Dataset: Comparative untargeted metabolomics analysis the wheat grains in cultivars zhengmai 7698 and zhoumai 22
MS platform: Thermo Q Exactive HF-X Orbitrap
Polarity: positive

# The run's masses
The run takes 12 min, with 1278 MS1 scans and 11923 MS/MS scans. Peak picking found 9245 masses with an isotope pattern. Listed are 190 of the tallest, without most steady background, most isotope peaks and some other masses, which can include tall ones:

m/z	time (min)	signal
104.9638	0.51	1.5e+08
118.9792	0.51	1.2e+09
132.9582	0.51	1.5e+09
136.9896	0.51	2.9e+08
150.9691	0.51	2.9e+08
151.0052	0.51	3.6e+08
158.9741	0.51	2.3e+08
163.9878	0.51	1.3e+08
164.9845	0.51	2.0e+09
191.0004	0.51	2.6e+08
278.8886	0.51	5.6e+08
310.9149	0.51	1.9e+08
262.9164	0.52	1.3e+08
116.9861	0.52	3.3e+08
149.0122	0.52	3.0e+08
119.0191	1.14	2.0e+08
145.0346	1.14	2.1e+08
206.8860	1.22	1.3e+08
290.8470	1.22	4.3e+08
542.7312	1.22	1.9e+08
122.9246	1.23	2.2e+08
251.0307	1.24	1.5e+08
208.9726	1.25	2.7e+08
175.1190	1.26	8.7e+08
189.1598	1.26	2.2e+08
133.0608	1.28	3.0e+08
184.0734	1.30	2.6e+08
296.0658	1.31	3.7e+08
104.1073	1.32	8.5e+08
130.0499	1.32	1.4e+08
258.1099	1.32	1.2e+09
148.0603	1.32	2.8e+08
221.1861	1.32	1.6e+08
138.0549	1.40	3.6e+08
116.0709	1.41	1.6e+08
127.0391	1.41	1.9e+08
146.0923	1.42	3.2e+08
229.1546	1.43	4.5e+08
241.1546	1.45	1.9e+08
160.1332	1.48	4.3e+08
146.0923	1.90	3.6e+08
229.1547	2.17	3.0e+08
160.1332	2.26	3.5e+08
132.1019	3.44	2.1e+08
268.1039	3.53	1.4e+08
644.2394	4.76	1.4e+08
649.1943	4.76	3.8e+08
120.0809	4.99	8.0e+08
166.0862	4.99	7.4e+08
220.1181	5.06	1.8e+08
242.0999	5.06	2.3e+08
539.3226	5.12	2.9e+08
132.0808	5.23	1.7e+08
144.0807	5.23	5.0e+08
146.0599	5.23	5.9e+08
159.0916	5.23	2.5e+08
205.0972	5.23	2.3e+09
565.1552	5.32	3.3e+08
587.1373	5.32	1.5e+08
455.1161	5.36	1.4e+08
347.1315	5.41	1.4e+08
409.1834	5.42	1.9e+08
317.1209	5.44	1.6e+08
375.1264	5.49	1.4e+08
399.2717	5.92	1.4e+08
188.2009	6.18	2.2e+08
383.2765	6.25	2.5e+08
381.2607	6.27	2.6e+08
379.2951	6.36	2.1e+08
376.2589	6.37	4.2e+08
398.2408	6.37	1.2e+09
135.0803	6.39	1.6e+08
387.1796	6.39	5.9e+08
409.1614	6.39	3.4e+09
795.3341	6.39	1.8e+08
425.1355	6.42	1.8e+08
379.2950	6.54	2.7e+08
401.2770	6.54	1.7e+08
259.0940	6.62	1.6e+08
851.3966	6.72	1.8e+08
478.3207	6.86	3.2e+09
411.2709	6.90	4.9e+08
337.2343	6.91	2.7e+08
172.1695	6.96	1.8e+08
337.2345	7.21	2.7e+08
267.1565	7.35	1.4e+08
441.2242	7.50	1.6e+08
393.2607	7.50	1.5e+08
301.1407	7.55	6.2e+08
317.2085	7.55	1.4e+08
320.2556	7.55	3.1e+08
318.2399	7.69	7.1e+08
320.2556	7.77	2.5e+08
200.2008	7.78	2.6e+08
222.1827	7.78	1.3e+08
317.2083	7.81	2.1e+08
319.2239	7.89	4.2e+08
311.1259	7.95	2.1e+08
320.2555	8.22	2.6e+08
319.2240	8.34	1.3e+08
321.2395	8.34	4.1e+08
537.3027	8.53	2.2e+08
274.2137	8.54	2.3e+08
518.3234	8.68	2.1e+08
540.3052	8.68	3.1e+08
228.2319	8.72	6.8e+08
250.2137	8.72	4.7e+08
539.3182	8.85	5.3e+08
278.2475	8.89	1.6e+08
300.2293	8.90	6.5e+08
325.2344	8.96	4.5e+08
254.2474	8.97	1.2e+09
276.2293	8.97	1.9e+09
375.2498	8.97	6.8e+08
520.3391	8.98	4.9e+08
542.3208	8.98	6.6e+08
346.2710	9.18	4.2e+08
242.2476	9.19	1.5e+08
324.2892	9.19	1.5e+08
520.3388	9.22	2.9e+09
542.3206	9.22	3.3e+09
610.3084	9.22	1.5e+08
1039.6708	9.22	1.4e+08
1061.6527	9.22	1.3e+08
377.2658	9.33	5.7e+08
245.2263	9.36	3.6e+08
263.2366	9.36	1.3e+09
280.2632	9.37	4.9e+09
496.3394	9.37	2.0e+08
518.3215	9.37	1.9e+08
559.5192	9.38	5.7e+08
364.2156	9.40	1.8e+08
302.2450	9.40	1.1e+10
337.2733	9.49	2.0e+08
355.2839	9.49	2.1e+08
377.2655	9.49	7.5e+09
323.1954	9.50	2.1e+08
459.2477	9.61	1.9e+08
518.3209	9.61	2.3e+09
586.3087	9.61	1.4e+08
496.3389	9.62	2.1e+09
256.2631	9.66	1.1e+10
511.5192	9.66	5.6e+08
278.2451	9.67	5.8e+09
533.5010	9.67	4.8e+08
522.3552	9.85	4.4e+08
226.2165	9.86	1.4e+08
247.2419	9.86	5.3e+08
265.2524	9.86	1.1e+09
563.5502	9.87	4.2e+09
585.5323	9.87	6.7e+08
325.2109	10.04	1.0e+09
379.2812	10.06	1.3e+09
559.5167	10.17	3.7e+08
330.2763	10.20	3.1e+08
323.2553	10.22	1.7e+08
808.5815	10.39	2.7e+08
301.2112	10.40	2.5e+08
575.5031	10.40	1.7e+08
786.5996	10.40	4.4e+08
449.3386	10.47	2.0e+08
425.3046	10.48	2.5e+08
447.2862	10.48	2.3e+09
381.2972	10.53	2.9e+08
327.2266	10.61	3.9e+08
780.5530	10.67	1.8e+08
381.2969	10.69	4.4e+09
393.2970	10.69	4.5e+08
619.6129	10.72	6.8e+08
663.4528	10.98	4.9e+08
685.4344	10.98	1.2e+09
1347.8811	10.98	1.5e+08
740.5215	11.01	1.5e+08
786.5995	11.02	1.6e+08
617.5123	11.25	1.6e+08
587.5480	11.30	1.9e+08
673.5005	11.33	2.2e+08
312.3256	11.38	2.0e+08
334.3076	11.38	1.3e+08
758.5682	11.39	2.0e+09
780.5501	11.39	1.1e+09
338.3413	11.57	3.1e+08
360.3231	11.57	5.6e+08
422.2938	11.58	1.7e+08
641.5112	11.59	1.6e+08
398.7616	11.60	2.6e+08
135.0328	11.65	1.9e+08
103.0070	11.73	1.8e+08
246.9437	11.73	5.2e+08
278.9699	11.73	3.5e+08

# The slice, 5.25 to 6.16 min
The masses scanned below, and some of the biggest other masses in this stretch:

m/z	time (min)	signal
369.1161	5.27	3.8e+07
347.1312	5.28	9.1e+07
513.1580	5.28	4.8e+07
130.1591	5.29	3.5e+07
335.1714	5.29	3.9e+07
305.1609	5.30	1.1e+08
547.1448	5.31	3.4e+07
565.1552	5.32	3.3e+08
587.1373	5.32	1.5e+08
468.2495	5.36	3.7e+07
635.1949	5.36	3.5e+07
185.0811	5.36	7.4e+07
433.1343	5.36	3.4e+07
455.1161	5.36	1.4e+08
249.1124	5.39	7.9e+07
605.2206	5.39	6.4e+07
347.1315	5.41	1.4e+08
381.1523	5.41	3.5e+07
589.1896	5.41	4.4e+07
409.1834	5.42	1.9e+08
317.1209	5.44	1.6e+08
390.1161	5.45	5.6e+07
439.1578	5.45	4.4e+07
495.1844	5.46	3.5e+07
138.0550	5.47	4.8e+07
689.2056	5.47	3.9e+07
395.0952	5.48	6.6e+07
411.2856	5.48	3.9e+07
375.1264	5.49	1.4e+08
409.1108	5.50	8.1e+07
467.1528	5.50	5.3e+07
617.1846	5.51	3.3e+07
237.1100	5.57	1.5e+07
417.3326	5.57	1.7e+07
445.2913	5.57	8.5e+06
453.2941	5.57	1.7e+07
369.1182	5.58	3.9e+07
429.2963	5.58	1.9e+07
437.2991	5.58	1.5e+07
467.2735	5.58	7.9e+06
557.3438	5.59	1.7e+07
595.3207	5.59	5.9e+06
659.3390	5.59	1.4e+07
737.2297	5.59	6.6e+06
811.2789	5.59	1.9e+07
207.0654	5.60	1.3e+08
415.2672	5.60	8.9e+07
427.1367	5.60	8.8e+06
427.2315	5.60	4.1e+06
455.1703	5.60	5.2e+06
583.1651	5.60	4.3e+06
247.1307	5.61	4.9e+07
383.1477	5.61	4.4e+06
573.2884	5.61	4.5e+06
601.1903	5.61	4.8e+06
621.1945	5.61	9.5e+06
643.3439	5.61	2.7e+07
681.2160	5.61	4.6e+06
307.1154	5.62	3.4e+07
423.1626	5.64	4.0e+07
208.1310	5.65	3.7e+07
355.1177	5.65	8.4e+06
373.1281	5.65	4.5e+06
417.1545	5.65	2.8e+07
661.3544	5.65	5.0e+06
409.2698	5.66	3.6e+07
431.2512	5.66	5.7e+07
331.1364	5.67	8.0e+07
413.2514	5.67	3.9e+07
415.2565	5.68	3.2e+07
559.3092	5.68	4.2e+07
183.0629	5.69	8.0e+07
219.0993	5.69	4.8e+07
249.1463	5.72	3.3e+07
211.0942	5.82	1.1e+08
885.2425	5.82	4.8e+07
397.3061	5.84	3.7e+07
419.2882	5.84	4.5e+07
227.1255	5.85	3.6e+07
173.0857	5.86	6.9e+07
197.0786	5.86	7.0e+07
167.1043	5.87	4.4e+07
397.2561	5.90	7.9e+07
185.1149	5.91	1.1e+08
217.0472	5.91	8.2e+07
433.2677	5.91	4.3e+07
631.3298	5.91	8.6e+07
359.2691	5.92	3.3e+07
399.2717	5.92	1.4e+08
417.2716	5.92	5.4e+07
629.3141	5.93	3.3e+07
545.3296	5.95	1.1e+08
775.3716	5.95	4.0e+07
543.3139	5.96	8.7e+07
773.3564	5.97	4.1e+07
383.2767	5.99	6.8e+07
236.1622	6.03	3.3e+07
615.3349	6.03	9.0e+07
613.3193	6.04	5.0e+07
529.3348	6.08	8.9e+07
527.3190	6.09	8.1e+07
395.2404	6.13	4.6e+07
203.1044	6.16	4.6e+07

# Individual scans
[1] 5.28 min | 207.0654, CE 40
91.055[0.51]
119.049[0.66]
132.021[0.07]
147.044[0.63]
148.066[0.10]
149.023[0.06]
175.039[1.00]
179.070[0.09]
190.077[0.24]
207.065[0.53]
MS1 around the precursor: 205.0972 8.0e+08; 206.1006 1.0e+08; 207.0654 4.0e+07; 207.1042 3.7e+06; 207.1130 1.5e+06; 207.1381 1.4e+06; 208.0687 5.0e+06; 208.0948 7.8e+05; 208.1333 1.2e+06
Ion formula C11H11O4+; adduct and structure open. Confidence 1.00. Likely class: Cinnamic acids and derivatives.

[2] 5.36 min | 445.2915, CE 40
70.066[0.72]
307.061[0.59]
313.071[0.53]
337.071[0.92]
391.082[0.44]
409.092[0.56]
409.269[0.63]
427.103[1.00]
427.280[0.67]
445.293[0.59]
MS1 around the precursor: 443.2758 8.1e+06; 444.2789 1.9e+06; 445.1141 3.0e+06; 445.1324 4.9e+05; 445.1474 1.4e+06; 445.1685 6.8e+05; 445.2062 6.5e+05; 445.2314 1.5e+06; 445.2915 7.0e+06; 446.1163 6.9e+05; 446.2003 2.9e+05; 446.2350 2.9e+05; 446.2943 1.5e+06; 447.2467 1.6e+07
By mass alone: 70.066 C4H8N+. Often a marker: 70.066 (proline immonium); isomers are possible. No formula scored well. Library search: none. The spectrum may be mixed.

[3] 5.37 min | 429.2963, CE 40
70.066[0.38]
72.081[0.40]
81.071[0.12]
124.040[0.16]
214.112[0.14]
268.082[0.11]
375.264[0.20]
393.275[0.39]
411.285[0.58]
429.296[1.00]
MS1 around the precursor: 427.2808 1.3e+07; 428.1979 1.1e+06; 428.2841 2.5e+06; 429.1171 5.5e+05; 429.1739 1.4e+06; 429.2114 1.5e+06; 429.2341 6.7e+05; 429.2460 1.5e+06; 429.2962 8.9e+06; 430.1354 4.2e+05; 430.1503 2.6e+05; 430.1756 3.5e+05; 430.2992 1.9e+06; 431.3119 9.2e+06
Tentative composition C22H41N2O6+. Confidence 0.63.

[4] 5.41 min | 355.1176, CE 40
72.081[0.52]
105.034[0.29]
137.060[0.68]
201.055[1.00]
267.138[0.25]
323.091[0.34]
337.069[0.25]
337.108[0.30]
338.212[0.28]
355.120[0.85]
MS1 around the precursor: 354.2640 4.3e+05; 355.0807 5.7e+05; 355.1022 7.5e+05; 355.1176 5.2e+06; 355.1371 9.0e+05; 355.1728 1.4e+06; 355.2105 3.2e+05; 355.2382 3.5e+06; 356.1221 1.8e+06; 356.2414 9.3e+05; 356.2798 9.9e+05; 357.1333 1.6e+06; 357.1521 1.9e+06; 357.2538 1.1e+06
Precursor loses H2O to 337.108. By mass alone: 72.081 C4H10N+. No formula scored well. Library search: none. The spectrum may be mixed.

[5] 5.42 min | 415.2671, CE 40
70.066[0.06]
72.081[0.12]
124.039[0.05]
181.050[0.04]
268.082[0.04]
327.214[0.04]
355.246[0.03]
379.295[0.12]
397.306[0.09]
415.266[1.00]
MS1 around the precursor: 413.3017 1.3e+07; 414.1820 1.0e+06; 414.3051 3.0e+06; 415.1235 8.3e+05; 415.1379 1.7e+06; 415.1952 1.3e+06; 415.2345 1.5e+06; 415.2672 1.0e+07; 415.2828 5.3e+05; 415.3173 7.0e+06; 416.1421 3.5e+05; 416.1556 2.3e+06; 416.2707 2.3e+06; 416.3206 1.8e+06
By mass alone: 72.081 C4H10N+, 70.066 C4H8N+. Often a marker: 70.066 (proline immonium); isomers are possible. No formula scored well. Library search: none. The spectrum may be mixed.

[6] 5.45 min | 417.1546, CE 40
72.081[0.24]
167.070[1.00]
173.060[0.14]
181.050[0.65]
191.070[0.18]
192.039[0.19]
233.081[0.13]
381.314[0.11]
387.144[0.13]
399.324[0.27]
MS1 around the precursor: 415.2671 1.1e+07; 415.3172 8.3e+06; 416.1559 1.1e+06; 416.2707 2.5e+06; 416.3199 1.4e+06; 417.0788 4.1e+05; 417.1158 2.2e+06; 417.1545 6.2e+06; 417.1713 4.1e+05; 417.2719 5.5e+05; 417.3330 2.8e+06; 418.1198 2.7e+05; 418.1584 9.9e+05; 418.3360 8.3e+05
Tentative composition C22H25O8+. Confidence 0.76. The spectrum may be mixed.

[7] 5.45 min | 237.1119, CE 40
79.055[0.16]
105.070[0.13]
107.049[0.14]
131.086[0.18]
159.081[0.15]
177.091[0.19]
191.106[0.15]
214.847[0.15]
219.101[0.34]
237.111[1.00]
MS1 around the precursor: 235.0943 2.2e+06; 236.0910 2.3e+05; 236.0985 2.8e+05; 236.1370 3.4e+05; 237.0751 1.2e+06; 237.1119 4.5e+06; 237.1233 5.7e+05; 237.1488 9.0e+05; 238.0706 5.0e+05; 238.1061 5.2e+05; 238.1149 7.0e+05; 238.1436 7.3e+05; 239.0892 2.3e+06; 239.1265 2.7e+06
Assigned ions: 219.101 C13H15O3+, 177.091 C11H13O2+, 131.086 C10H11+, 79.055 C6H7+. Ion formula C13H17O4+; adduct and structure open. Confidence 0.99.

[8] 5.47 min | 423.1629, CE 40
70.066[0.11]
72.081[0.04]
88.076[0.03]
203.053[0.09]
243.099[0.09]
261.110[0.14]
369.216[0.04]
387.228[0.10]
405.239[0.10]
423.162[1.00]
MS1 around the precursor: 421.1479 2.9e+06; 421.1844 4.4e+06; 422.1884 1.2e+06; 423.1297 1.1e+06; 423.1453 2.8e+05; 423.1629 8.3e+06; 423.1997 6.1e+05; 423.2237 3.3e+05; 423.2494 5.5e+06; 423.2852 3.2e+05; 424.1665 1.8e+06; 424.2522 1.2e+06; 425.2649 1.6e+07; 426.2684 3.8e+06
Precursor loses C6H10O5 to 261.110, C6H12O6 to 243.099. By mass alone: 88.076 C4H10NO+, 72.081 C4H10N+, 70.066 C4H8N+. Often a marker: 70.066 (proline immonium); isomers are possible. No formula scored well. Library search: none.

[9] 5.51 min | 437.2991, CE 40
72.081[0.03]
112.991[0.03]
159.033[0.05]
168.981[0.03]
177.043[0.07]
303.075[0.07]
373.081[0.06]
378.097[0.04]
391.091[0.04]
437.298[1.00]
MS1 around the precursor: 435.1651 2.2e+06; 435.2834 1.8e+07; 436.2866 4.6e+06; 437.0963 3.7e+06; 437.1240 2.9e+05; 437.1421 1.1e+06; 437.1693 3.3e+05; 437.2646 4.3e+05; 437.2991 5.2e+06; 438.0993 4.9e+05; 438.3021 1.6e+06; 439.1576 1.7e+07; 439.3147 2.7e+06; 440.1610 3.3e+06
By mass alone: 72.081 C4H10N+. No formula scored well. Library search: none. The spectrum may be mixed.

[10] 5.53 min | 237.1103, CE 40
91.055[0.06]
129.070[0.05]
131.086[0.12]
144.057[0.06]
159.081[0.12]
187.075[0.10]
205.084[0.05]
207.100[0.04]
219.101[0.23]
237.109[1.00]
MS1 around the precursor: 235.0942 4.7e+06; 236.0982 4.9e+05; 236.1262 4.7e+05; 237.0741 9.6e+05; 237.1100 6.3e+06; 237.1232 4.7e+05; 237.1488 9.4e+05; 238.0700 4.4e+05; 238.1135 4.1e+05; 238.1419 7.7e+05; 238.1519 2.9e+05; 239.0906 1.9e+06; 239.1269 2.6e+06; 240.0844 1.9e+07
Precursor loses H2O to 219.101, CH2O to 207.100, CH4O to 205.084. Ion C11H18NaO4+, likely [M+Na]+ of C11H18O4; structure open. A better scan would help confirm this. Confidence 0.86.

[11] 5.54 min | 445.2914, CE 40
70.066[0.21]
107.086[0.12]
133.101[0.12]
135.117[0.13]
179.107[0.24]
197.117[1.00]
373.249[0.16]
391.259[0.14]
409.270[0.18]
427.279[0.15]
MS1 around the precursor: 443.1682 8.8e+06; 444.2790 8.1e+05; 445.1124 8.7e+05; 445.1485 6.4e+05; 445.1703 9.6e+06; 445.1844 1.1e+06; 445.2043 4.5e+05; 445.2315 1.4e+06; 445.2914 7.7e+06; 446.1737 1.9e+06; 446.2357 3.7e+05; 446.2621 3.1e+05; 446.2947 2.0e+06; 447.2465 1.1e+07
Tentative composition C22H41N2O7+. Another ion of the same compound would help confirm this. Confidence 0.54. The spectrum may be mixed.

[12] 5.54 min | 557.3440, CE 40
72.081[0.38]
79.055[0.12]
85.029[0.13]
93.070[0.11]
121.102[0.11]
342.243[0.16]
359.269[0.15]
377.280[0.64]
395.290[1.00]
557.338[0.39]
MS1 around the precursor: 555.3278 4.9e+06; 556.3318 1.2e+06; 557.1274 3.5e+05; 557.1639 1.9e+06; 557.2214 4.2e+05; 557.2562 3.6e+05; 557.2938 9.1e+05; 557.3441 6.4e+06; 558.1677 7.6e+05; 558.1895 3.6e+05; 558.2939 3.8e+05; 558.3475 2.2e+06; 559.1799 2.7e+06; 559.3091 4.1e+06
Tentative formulas, best first: C28H49N2O9+, score 0.72. Top candidate: [M+H]+ of C28H48N2O9. If C28H49N2O9+: assigned ions: 395.290 C22H39N2O4+, 377.280 C22H37N2O3+, 359.269 C22H35N2O2+, 72.081 C4H10N+. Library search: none.

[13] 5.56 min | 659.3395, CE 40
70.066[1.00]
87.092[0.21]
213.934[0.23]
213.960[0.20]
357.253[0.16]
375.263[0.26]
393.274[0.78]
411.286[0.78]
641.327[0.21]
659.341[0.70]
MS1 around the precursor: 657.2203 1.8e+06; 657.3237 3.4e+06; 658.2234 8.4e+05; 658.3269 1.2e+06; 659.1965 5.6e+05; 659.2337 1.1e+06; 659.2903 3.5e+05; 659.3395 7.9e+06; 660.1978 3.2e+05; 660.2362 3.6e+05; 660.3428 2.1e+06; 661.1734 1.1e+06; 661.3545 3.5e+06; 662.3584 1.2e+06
By mass alone: 87.092 C4H11N2+, 70.066 C4H8N+. Often a marker: 70.066 (proline immonium); isomers are possible. Tentative formulas, best first: C31H51N2O13+, score 0.38; C23H57N4O13P2+, score 0.30. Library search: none.

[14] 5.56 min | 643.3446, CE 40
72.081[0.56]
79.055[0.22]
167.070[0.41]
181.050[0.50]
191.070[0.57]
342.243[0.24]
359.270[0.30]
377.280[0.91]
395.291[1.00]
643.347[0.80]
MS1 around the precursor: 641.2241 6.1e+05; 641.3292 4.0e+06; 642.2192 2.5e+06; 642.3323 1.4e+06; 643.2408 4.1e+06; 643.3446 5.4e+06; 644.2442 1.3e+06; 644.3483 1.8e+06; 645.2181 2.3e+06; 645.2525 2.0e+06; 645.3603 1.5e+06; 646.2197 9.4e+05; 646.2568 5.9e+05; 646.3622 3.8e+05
By mass alone: 79.055 C6H7+, 72.081 C4H10N+. Tentative formulas, best first: C31H51N2O12+, score 0.37. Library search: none.

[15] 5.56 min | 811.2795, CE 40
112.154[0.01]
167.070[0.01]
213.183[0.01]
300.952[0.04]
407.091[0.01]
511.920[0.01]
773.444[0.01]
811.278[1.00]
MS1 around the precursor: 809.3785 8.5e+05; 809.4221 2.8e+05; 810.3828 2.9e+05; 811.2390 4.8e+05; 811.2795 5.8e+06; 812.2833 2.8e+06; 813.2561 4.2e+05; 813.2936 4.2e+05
Tentative composition C39H48NaO17+. Another ion of the same compound would help confirm this. Confidence 0.85.

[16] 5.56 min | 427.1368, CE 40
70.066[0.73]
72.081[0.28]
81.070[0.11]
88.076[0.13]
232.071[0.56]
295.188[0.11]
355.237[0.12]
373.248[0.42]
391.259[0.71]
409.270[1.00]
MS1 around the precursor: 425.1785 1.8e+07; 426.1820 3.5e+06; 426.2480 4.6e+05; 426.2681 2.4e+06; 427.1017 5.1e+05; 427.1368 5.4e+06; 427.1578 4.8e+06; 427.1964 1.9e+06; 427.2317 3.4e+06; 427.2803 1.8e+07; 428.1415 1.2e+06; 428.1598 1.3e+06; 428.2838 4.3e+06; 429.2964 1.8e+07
By mass alone: 88.076 C4H10NO+, 81.070 C6H9+, 72.081 C4H10N+, 70.066 C4H8N+. Often a marker: 70.066 (proline immonium); isomers are possible. No formula scored well. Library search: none. The spectrum may be mixed.

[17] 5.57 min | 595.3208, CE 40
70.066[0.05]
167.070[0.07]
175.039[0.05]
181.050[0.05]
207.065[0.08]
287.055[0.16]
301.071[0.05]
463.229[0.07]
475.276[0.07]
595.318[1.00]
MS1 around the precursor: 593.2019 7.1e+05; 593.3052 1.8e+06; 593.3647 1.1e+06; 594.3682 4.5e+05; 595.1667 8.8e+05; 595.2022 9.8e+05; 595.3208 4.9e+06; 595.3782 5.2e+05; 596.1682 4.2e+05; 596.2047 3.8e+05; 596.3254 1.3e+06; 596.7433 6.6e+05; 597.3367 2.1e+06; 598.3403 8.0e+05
By mass alone: 70.066 C4H8N+. Often a marker: 70.066 (proline immonium); isomers are possible. No formula scored well. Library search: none.

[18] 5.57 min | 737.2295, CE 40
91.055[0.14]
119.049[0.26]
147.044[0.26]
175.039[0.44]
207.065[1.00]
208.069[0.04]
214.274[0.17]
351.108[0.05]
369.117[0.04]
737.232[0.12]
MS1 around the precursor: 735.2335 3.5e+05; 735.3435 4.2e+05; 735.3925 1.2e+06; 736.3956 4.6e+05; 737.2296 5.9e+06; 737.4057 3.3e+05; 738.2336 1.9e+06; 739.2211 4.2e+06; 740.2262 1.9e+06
[M+H-H2O]+ of C34H42O19; probably 3',6-Disinapoylsucrose, COc1cc(C=CC(=O)OCC2OC(OC3(CO)OC(CO)C(O)C3OC(=O)C=Cc3cc(OC)c(O)c(OC)c3)C(O)C(O)C2O)cc(OC)c1O or a near isomer. Confidence 0.79. Likely class: Cinnamic acids and derivatives.

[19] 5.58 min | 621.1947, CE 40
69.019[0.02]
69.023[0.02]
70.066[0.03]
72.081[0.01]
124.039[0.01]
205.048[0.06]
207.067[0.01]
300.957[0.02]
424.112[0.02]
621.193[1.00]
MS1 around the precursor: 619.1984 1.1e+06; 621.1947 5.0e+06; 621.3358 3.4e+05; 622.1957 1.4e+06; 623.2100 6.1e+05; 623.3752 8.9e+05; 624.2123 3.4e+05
By mass alone: 72.081 C4H10N+, 70.066 C4H8N+. Often a marker: 70.066 (proline immonium); isomers are possible. No formula scored well. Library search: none.

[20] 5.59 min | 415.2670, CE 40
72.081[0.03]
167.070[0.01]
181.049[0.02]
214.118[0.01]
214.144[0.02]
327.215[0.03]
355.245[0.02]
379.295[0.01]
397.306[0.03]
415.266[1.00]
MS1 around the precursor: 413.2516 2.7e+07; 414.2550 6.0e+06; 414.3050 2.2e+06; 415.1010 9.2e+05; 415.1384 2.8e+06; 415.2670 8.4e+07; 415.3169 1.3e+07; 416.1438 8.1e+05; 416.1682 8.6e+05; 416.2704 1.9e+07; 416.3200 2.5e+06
Precursor loses C2H4O2 to 355.245. By mass alone: 72.081 C4H10N+. No formula scored well. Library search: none.

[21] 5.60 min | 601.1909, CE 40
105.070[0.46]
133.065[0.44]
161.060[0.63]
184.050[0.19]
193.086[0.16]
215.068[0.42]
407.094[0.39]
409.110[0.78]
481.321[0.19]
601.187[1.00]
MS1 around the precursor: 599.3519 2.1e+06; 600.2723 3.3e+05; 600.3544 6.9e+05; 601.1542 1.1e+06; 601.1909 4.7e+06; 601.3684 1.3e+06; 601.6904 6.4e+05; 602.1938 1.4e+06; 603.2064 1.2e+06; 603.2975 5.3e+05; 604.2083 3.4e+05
By mass alone: 105.070 C8H9+. No formula scored well. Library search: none.

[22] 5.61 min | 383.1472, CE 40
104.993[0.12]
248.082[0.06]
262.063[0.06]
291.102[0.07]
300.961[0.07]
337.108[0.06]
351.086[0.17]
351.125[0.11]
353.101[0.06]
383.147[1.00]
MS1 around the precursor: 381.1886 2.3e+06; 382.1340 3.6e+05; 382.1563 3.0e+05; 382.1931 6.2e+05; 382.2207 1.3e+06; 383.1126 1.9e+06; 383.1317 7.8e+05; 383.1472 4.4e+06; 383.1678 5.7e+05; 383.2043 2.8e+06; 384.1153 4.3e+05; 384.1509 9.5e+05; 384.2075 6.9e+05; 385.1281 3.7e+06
No formula scored well. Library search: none. The spectrum may be mixed.

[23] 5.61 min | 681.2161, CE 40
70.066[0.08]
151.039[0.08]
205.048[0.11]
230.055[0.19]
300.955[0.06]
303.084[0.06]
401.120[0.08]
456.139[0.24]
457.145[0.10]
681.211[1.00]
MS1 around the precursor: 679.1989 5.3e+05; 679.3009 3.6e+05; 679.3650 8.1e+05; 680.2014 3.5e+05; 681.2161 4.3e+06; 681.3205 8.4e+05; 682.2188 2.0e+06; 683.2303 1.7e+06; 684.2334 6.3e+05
By mass alone: 70.066 C4H8N+. Often a marker: 70.066 (proline immonium); isomers are possible. No formula scored well. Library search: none.

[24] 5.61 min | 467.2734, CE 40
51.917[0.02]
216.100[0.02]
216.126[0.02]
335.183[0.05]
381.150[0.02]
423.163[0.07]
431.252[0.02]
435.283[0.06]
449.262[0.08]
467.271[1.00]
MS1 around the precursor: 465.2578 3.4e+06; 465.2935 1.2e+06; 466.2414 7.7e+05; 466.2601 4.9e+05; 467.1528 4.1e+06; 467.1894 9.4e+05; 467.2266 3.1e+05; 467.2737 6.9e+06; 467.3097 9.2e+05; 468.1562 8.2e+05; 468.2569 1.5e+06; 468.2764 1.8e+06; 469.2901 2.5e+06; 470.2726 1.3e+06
Appears at about the same time as scan 11, and together they fit one molecule, C22H40N2O7, as [M+H]+ there and [M+Na]+ here. From this scan alone: Precursor loses 2 H2O to 431.252. No formula scored well. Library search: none.

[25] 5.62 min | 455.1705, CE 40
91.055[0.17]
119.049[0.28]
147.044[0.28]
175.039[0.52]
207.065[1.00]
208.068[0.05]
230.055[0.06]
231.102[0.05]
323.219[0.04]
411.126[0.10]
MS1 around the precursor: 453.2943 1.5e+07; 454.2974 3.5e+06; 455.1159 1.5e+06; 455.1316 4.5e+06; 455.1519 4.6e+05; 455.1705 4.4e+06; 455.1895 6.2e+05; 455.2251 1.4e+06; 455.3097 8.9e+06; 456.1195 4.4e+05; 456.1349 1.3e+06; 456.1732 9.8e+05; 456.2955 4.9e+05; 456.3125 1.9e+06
Tentative composition C20H30NaO10+. What was isolated is the M+2 isotope of that ion. Confidence 0.55. The spectrum may be mixed.

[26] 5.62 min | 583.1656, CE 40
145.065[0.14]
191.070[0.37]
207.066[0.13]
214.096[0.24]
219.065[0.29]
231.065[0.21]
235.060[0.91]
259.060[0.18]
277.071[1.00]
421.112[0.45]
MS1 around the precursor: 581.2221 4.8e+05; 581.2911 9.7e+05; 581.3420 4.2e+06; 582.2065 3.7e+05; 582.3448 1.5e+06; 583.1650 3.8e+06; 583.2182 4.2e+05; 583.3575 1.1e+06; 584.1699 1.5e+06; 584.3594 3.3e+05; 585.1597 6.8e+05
Precursor loses C6H10O5 to 421.112, C12H20O10 to 259.060. Tentative composition C26H31O15+. Confidence 0.63.

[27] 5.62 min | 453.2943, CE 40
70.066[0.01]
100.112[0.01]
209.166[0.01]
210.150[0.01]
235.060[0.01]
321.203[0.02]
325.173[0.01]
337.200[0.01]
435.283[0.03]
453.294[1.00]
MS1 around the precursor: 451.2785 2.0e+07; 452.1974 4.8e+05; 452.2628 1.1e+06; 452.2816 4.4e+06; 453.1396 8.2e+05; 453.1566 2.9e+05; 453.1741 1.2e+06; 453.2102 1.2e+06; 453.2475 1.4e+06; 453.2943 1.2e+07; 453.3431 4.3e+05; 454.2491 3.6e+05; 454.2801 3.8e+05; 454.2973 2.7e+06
By mass alone: 100.112 C6H14N+, 70.066 C4H8N+. Often a marker: 70.066 (proline immonium); isomers are possible. No formula scored well. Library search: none.

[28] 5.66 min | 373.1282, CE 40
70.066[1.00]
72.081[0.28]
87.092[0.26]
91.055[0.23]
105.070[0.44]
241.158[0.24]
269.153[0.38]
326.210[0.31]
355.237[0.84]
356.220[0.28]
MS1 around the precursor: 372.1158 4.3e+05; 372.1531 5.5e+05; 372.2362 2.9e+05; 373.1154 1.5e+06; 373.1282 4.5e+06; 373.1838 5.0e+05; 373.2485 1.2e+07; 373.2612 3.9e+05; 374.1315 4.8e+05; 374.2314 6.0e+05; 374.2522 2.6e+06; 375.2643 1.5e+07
By mass alone: 105.070 C8H9+, 91.055 C7H7+, 87.092 C4H11N2+, 72.081 C4H10N+, 70.066 C4H8N+. Often a marker: 91.055 (benzyl or tropylium), 70.066 (proline immonium); isomers are possible. No formula scored well. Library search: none. The spectrum may be mixed.

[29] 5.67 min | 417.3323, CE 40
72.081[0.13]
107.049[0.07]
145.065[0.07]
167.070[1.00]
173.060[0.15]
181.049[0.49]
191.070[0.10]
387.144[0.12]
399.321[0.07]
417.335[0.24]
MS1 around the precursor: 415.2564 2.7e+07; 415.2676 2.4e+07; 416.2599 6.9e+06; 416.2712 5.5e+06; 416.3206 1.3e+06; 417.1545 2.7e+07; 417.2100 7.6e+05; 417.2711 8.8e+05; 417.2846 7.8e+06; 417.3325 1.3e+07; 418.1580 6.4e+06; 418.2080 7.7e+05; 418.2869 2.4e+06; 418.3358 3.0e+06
By mass alone: 107.049 C7H7O+, 72.081 C4H10N+. No formula scored well. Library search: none. The spectrum may be mixed.

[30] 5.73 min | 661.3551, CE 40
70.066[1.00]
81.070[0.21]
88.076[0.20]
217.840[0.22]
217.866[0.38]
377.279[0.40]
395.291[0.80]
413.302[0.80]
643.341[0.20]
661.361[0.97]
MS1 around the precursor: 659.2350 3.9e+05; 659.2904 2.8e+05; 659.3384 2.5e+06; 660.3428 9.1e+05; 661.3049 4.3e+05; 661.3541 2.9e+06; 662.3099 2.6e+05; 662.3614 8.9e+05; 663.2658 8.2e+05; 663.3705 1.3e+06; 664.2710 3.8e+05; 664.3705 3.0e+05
By mass alone: 88.076 C4H10NO+, 81.070 C6H9+, 70.066 C4H8N+. Often a marker: 70.066 (proline immonium); isomers are possible. Tentative formulas, best first: C31H53N2O13+, score 0.20. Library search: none.

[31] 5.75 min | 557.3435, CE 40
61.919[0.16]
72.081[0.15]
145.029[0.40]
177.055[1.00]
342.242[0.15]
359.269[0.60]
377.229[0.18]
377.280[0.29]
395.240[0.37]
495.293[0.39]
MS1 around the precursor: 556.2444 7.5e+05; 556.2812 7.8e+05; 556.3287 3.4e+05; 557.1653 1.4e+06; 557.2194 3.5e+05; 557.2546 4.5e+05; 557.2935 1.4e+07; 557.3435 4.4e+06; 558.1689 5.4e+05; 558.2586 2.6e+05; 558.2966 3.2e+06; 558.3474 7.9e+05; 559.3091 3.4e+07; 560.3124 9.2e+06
By mass alone: 72.081 C4H10N+. No formula scored well. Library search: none. The spectrum may be mixed.

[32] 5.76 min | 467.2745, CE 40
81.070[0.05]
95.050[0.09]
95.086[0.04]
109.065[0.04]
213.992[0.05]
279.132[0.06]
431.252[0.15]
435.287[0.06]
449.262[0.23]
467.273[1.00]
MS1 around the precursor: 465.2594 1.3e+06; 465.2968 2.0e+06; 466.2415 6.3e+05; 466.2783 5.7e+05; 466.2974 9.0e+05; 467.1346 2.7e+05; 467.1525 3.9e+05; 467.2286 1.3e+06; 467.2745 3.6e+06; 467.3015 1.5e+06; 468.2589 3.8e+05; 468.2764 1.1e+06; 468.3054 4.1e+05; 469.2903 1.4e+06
This mass peaks at the same time as that of scan 11, and the two masses fit one molecule, C22H40N2O7, as [M+H]+ there and [M+Na]+ here. Without that clue: By mass alone: 109.065 C7H9O+, 95.086 C7H11+, 95.050 C6H7O+, 81.070 C6H9+. Tentative formulas, best first: C22H40N2NaO7+, score 0.16. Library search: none.

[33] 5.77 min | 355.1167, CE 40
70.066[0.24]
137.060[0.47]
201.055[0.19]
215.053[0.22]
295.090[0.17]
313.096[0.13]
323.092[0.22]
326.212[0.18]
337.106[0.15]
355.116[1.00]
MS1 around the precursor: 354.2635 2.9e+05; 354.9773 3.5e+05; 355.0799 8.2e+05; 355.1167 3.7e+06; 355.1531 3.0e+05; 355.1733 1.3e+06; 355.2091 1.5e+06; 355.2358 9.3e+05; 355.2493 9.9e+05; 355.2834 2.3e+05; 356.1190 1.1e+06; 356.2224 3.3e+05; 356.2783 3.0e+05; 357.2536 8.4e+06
Precursor loses H2O to 337.106, CH4O to 323.092. By mass alone: 70.066 C4H8N+. Often a marker: 70.066 (proline immonium); isomers are possible. Tentative formulas, best first: C12H23N2O8S+, score 0.39. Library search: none. The spectrum may be mixed.

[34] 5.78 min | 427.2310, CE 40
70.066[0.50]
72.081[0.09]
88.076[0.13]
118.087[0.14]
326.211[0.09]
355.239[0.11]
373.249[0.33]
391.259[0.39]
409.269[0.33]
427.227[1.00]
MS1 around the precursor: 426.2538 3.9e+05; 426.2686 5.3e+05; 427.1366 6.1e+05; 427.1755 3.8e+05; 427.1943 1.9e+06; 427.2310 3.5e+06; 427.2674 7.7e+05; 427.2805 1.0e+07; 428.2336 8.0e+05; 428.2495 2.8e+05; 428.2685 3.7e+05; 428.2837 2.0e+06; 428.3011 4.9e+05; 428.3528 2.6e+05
By mass alone: 118.087 C5H12NO2+, 88.076 C4H10NO+, 72.081 C4H10N+, 70.066 C4H8N+. Often a marker: 70.066 (proline immonium); isomers are possible. No formula scored well. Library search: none. The spectrum may be mixed.

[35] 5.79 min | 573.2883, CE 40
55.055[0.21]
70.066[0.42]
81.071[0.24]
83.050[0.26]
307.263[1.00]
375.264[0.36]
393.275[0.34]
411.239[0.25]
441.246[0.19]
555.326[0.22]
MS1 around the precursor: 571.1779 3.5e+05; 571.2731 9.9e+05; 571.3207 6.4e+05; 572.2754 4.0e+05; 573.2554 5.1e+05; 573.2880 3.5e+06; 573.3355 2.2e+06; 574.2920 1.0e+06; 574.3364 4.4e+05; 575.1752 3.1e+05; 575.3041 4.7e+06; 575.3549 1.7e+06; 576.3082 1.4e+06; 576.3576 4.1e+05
Precursor loses C5H8O4 to 441.246. By mass alone: 83.050 C5H7O+, 81.071 C6H9+, 70.066 C4H8N+, 55.055 C4H7+. Often a marker: 70.066 (proline immonium); isomers are possible. No formula scored well. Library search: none.

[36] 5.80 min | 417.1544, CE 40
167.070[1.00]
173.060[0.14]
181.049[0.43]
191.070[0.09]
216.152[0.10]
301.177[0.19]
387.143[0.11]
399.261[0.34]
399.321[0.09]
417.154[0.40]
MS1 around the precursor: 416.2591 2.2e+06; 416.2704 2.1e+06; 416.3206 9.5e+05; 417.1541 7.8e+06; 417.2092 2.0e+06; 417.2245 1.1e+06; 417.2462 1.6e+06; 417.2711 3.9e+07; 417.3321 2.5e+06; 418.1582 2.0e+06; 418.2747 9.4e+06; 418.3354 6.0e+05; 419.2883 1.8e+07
Fragments: 191.070 C11H11O3+, 181.049 C9H9O4+, 173.060 C11H9O2+, 167.070 C9H11O3+. Ion C22H25O8+, likely [M+H]+ of C22H24O8; structure open. Confidence 0.78. The spectrum may be mixed.
Structure candidates for C22H26O9 [M+H-H2O]+, most likely first:
- Ciwujiatone, COc1cc(C(=O)C2COC(c3cc(OC)c(O)c(OC)c3)C2CO)cc(OC)c1O: 0.10
- other: 0.90

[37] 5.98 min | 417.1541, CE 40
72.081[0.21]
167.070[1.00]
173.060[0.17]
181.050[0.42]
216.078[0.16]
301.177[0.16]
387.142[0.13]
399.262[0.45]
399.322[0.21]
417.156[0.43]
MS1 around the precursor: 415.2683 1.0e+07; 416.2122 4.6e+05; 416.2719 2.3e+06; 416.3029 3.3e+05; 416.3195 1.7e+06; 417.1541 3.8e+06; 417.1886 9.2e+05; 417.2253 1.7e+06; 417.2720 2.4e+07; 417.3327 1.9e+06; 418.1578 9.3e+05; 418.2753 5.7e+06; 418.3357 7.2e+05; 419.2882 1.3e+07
By mass alone: 72.081 C4H10N+. No formula scored well. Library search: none. The spectrum may be mixed.

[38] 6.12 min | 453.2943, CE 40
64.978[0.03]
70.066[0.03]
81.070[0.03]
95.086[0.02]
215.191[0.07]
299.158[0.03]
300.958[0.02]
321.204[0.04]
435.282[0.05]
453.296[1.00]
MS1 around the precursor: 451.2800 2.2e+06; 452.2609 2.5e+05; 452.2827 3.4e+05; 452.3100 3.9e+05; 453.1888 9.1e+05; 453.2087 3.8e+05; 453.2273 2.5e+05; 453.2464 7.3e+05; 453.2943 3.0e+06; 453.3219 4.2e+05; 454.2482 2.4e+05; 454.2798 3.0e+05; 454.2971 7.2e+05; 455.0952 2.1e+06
By mass alone: 95.086 C7H11+, 81.070 C6H9+, 70.066 C4H8N+. Often a marker: 70.066 (proline immonium); isomers are possible. No formula scored well. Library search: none.

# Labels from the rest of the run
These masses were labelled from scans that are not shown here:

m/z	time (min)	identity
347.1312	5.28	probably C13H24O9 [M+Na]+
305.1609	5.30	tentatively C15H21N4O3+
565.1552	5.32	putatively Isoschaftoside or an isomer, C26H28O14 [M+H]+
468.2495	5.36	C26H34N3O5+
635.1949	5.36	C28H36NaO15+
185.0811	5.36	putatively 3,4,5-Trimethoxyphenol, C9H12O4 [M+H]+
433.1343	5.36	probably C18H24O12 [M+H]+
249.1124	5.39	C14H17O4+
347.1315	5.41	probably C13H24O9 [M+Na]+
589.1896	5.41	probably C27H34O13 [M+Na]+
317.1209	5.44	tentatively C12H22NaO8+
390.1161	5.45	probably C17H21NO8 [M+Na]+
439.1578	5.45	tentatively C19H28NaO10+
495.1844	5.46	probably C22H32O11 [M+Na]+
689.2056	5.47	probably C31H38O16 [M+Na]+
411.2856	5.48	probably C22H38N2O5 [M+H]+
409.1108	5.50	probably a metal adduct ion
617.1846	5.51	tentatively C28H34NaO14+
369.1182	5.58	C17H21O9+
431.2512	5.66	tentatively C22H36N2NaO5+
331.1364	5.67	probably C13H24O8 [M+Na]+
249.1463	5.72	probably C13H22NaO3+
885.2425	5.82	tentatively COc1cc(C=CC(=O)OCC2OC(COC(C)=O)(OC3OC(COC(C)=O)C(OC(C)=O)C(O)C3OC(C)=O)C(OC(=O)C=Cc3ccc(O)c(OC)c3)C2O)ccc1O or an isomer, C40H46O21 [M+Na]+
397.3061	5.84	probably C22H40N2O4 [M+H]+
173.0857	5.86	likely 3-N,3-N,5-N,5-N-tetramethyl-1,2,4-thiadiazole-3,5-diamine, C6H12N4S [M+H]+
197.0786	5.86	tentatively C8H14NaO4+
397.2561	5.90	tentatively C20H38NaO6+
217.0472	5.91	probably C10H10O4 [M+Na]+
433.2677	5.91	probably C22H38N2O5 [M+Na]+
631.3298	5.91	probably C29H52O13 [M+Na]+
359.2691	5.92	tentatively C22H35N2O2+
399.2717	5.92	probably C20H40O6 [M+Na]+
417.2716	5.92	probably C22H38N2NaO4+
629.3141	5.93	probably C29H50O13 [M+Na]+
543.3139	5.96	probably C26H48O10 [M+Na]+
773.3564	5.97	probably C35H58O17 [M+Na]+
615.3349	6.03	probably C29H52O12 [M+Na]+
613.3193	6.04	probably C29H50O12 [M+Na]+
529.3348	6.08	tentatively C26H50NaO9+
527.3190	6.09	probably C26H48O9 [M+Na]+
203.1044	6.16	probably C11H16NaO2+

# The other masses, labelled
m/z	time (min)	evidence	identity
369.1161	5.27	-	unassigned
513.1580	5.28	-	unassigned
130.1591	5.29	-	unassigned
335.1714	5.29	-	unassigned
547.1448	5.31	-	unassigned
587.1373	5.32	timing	probably [M+Na]+ of the molecule that gives 565.1552 (putatively Isoschaftoside or an isomer)
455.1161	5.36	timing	probably [M+Na]+ of the molecule that gives 433.1343 (C18H24O12)
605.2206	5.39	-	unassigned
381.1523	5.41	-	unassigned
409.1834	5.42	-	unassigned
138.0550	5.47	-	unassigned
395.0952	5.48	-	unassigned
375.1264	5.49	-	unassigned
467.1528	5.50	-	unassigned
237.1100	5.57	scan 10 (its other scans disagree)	probably C11H18O4 [M+Na]+
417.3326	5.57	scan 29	unassigned
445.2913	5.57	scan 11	tentatively C22H41N2O7+ (the spectrum may be mixed), which with 467.2735 and 409.2698 fits [M+H]+ of C22H40N2O7
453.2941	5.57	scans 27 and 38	unassigned
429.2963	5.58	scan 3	tentatively C22H41N2O6+
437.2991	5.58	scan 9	unassigned
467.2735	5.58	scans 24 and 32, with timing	probably [M+Na]+ of the molecule that gives 445.2913 (tentatively C22H40N2O7)
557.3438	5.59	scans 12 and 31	unassigned
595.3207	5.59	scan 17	unassigned
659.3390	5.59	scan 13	unassigned
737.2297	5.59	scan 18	likely 3',6-Disinapoylsucrose or an isomer, C34H42O19 [M+H-H2O]+
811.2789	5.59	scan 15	tentatively C39H48NaO17+
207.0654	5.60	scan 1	C11H11O4+
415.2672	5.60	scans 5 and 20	unassigned
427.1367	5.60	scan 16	unassigned
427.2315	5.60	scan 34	unassigned
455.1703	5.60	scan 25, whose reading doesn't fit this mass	unassigned
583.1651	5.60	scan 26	tentatively C26H31O15+
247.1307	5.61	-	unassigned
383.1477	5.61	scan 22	unassigned
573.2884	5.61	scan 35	unassigned
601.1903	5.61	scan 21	unassigned
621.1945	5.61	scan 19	unassigned
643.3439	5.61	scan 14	unassigned
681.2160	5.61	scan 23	unassigned
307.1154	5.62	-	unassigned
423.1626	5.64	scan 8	unassigned
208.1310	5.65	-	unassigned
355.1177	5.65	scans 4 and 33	unassigned
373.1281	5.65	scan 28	unassigned
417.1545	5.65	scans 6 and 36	probably C22H24O8 [M+H]+ (the spectrum may be mixed)
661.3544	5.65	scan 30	unassigned
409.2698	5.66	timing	probably [M+H-2H2O]+ of the molecule that gives 445.2913 (tentatively C22H40N2O7)
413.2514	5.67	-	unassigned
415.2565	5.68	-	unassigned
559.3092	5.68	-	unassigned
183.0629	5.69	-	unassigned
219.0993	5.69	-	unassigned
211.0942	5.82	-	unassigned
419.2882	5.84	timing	probably [M+Na]+ of the molecule that gives 397.3061 (C22H40N2O4)
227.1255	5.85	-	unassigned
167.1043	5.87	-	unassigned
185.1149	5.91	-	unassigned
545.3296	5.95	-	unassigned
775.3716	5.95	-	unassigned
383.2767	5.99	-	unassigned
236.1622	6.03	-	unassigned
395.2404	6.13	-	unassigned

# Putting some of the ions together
- At 5.32 min, 2 masses probably come from one molecule, putatively Isoschaftoside or an isomer (C26H28O14): 565.1552 [M+H]+ and 587.1373 [M+Na]+.
- At 5.36 min, 2 masses probably come from one molecule, C18H24O12: 433.1343 [M+H]+ and 455.1161 [M+Na]+.
- At 5.57 min, 3 masses probably come from one molecule, C22H40N2O7: 445.2913 [M+H]+, 467.2735 [M+Na]+ and 409.2698 [M+H-2H2O]+.
- At 5.84 min, 2 masses probably come from one molecule, C22H40N2O4: 397.3061 [M+H]+ and 419.2882 [M+Na]+.